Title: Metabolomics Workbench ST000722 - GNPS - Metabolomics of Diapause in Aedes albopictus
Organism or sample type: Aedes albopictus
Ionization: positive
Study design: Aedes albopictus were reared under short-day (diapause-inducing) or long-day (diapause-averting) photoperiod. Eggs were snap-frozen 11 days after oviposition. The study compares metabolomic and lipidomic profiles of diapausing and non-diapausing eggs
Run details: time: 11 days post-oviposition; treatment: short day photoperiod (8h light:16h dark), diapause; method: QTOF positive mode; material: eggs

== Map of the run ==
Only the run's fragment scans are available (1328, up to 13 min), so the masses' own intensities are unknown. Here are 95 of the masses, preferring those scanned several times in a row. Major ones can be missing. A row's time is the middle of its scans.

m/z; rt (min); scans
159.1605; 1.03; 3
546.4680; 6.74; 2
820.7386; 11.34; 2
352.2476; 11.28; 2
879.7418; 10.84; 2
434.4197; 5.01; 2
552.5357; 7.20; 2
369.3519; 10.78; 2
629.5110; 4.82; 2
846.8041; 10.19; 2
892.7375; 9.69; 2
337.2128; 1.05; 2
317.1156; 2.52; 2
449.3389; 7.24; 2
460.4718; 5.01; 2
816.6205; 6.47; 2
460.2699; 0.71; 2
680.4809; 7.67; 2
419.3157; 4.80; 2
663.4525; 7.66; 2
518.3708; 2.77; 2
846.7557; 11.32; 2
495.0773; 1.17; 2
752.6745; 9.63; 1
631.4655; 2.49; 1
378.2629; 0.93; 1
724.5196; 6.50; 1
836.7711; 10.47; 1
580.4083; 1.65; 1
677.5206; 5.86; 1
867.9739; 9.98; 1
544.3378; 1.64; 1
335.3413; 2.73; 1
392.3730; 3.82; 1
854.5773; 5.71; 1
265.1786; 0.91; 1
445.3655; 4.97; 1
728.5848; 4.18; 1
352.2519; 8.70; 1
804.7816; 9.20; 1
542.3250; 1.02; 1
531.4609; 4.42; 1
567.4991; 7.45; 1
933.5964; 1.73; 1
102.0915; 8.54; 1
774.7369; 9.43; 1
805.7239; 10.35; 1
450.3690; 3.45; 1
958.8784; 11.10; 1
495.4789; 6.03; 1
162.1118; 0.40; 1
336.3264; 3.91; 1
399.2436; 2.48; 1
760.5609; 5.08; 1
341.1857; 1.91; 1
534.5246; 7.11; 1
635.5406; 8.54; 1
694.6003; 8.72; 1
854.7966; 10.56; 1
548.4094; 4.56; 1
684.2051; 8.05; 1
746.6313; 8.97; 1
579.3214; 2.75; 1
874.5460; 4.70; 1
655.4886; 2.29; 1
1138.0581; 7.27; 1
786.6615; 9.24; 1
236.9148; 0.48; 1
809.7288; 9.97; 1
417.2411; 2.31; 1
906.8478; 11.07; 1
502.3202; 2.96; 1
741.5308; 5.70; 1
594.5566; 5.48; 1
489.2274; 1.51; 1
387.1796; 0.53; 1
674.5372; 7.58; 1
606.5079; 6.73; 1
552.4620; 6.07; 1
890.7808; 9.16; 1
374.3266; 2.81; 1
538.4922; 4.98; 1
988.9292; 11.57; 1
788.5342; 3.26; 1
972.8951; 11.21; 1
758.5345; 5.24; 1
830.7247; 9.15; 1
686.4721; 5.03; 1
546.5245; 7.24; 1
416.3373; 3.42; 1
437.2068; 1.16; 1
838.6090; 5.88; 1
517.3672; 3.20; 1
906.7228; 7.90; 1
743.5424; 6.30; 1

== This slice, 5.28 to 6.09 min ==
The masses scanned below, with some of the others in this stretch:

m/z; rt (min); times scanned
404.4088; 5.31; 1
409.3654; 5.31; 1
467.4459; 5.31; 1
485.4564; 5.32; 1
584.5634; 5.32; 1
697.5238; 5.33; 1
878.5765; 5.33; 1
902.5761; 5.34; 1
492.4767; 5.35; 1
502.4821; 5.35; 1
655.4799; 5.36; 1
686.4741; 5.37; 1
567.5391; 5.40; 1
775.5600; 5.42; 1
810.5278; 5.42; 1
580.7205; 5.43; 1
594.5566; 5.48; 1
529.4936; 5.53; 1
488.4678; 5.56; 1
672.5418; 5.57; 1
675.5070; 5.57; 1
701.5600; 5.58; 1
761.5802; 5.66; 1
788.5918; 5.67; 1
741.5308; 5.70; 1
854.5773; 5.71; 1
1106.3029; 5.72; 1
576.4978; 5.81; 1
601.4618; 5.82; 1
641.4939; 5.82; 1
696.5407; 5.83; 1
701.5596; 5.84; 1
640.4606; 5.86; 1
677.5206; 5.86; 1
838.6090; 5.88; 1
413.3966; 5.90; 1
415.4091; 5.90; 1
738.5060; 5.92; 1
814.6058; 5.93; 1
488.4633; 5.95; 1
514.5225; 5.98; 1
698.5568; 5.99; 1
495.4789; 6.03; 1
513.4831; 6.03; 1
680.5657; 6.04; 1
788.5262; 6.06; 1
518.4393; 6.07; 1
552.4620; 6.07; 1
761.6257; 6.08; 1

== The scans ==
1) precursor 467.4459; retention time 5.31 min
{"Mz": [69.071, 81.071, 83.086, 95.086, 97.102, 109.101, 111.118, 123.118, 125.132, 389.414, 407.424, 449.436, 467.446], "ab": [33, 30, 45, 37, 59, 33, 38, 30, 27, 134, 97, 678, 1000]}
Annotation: Ion formula C30H59O3+; adduct and structure open. (p = 0.98). Likely class: Fatty Acyls.
Peak assignments: 95.086 = C7H11+; 97.102 = C7H13+; 109.101 = C8H13+; 123.118 = C9H15+; 125.132 = C9H17+; 389.414 = C28H53+; 407.424 = C28H55O+; 449.436 = C30H57O2+; 467.446 = C30H59O3+ precursor

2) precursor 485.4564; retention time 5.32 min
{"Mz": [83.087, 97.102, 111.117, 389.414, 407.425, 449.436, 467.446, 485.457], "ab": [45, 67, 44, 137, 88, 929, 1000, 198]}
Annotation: Ion formula C30H61O4+; adduct and structure open. (p = 0.99). Likely class: Fatty Acyls.
Peak assignments: 97.102 = C7H13+; 111.117 = C8H15+; 389.414 = C28H53+; 407.425 = C28H55O+; 449.436 = C30H57O2+; 467.446 = C30H59O3+; 485.457 = C30H61O4+ precursor

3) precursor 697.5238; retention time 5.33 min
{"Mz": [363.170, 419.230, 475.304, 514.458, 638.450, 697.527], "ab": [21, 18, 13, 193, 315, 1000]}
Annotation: [M+Na]+ of SM 32:1;O2, C37H75N2O6P. (p = 0.94).
Peak assignments: 638.450 = C34H66NNaO6P+; 697.527 = C37H75N2NaO6P+ precursor

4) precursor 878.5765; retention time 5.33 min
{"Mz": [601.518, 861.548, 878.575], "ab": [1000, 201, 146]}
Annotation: Ion C45H85NO13P+, likely [M+NH4]+ of C45H81O13P; structure open. (p = 1.00). Likely class: Glycerophospholipids.
Peak assignments: 601.518 = C39H69O4+; 861.548 = C45H82O13P+; 878.575 = C45H85NO13P+ precursor

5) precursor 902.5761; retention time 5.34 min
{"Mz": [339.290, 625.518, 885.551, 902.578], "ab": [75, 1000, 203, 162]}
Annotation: Ion C47H85NO13P+, likely [M+NH4]+ of C47H81O13P; structure open. (p = 1.00). Likely class: Glycerophospholipids.
Peak assignments: 339.290 = C21H39O3+; 885.551 = C47H82O13P+; 902.578 = C47H85NO13P+ precursor

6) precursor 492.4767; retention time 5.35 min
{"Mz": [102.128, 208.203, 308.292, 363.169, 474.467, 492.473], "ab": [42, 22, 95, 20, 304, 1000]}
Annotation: Ion formula C32H62NO2+; adduct and structure open. May be an in-source fragment. (p = 0.91).
Peak assignments: 102.128 = C6H16N+; 474.467 = C32H60NO+; 492.473 = C32H62NO2+ precursor

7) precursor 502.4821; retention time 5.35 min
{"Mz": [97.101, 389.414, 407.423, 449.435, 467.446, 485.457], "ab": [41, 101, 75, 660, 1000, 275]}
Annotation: Ion C30H64NO4+, likely [M+NH4]+ of C30H60O4; structure open. (p = 0.99).
Peak assignments: 97.101 = C7H13+; 389.414 = C28H53+; 407.423 = C28H55O+; 449.435 = C30H57O2+; 467.446 = C30H59O3+; 485.457 = C30H61O4+

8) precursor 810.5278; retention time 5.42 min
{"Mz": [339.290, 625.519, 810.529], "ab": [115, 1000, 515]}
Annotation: Ion formula C44H77NO10P+; adduct and structure open. (p = 0.97). Likely class: Glycerophospholipids.
Peak assignments: 339.290 = C21H39O3+; 810.529 = C44H77NO10P+ precursor

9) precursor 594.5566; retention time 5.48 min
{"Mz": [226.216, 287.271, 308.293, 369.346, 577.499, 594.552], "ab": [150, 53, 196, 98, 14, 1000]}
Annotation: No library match. Ranked ion formulas (unconfirmed): C36H72N3O3+ 0.32.

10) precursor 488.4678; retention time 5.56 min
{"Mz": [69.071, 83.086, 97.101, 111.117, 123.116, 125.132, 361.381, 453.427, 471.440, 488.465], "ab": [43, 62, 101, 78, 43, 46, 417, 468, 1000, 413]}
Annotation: Ion C29H62NO4+, likely [M+NH4]+ of C29H58O4; structure open. (p = 0.99).
Peak assignments: 69.071 = C5H9+; 83.086 = C6H11+; 97.101 = C7H13+; 111.117 = C8H15+; 123.116 = C9H15+; 125.132 = C9H17+; 361.381 = C26H49+; 453.427 = C29H57O3+; 471.440 = C29H59O4+; 488.465 = C29H62NO4+ precursor

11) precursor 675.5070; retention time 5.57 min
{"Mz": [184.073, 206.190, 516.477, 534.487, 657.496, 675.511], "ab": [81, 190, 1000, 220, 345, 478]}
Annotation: Ion formula C36H72N2O7P+; adduct and structure open. (p = 1.00). Likely class: Organic phosphoric acids and derivatives.
Peak assignments: 184.073 = C5H15NO4P+; 206.190 = C14H24N+; 516.477 = C34H62NO2+; 534.487 = C34H64NO3+; 657.496 = C36H70N2O6P+; 675.511 = C36H72N2O7P+ precursor

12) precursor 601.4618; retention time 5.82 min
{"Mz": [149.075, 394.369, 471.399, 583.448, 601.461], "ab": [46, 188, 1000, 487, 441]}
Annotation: Ion C33H65N2O5S+, likely [M+H]+ of C33H64N2O5S; structure open. (p = 0.99). Likely class: Fatty Acyls.
Peak assignments: 149.075 = C5H13N2OS+; 394.369 = C25H48NO2+; 583.448 = C33H63N2O4S+; 601.461 = C33H65N2O5S+ precursor
Candidates for C33H64N2O5S [M+H]+, with the chance of each: CCCCCCCCCCCCCCCCCCCCCC(=O)SCCNC(=O)CCNC(=O)C(O)C(C)(C)CO (in silico), p=19%; other, p=81%

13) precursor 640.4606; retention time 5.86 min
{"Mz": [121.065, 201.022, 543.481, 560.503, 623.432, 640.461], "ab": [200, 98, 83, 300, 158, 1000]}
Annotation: Ion C36H66NO6S+, likely [M+H]+ of C36H65NO6S; structure open. (p = 0.96).
Peak assignments: 121.065 = C8H9O+; 201.022 = C8H9O4S+; 560.503 = C36H66NO3+; 623.432 = C36H63O6S+; 640.461 = C36H66NO6S+ precursor
Candidates for C36H65NO6S [M+H]+, with the chance of each: O=C(CCCCCCCCCCCCCCCCCCCCCCCCCCCO)NCCc1ccc(OS(=O)(=O)O)cc1 (in silico), p=20%; other, p=80%

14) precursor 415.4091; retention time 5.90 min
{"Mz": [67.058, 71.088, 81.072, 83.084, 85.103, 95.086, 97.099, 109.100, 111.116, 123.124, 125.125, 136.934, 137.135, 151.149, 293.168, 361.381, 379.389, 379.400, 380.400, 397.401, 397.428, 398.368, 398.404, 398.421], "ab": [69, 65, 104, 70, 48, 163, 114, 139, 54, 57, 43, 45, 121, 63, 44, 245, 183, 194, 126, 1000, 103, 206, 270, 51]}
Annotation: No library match. Formula: undetermined. By mass alone: 111.116 C8H15+, 95.086 C7H11+, 83.084 C6H11+.

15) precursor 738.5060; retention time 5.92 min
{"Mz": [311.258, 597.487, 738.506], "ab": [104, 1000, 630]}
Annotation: Ion formula C41H73NO8P+; adduct and structure open. (p = 0.97). Likely class: Glycerophospholipids.
Peak assignments: 311.258 = C19H35O3+; 597.487 = C39H65O4+; 738.506 = C41H73NO8P+ precursor

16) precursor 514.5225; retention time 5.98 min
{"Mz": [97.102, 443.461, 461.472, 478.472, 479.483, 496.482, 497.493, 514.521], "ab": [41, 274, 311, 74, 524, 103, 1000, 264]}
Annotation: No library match. Ranked ion formulas (unconfirmed): C32H68NO3+ 0.65. If C32H68NO3+: fragments: 497.493 C32H65O3+, 479.483 C32H63O2+, 461.472 C32H61O+, 443.461 C32H59+. Mass differences fit NH3 to 497.493, H2O + NH3 to 479.483.

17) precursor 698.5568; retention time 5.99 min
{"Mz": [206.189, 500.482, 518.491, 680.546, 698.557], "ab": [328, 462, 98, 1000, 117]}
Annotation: A weak lead: HexCer 34:2;O2, C40H75NO8, [M+H]+. (p = 0.66).
Peak assignments: 206.189 = C14H24N+; 500.482 = C34H62NO+; 518.491 = C34H64NO2+; 680.546 = C40H74NO7+; 698.557 = C40H76NO8+ precursor

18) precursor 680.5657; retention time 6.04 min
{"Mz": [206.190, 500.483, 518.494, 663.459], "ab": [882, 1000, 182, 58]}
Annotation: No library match. Ranked ion formulas (unconfirmed): C37H78NO9+ 0.17.

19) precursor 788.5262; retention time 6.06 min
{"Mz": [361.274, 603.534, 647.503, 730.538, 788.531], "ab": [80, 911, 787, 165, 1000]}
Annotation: PE 40:8, C45H74NO8P, [M+H]+; phosphatidylethanolamine by its class-specific fragments. Sum composition; the individual chains are not resolved.
Peak assignments: 361.274 = C23H37O3+; 603.534 = C39H71O4+; 647.503 = C43H67O4+

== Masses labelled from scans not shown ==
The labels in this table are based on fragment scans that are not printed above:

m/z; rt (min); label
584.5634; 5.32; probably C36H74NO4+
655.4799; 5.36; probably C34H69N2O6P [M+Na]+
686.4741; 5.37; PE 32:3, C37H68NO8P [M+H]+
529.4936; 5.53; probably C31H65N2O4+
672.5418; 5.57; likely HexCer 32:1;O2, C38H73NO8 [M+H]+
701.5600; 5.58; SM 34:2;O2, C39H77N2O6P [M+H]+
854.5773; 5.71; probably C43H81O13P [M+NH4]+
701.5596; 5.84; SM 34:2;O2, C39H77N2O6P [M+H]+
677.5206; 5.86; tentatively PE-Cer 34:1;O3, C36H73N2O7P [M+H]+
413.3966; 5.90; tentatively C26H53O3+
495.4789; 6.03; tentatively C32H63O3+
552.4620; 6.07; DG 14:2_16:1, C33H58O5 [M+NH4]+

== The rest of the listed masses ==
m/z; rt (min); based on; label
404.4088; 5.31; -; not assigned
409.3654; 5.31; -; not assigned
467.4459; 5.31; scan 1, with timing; probably [M+H-H2O]+ of the molecule that gives 502.4821 (C30H60O4)
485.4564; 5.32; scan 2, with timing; probably [M+H]+ of the molecule that gives 502.4821 (C30H60O4)
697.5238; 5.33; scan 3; SM 32:1;O2, C37H75N2O6P [M+Na]+
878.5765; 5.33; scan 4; probably C45H81O13P [M+NH4]+
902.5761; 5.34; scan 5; probably C47H81O13P [M+NH4]+
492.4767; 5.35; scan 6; probably C32H62NO2+
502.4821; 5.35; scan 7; probably C30H60O4 [M+NH4]+
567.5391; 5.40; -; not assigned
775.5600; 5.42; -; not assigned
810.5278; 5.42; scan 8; C44H77NO10P+
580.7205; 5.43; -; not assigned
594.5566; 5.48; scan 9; not assigned
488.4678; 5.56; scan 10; probably C29H58O4 [M+NH4]+
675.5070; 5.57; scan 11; C36H72N2O7P+
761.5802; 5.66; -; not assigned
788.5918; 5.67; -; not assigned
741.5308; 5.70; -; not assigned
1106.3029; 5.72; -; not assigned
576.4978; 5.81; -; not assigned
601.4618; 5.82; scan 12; probably C33H64N2O5S [M+H]+
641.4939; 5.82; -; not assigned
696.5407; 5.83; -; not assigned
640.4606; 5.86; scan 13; probably C36H65NO6S [M+H]+
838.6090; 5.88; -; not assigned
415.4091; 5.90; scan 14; not assigned
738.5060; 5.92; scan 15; C41H73NO8P+
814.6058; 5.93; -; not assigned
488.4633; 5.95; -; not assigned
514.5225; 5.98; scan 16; not assigned
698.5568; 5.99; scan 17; tentatively HexCer 34:2;O2, C40H75NO8 [M+H]+
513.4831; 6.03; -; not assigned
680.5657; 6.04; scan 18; not assigned
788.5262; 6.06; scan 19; PE 40:8, C45H74NO8P [M+H]+
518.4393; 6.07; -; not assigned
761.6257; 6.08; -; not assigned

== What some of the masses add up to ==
- At 5.35 min, 3 masses probably come from one molecule, C30H60O4: 502.4821 [M+NH4]+, 485.4564 [M+H]+ and 467.4459 [M+H-H2O]+.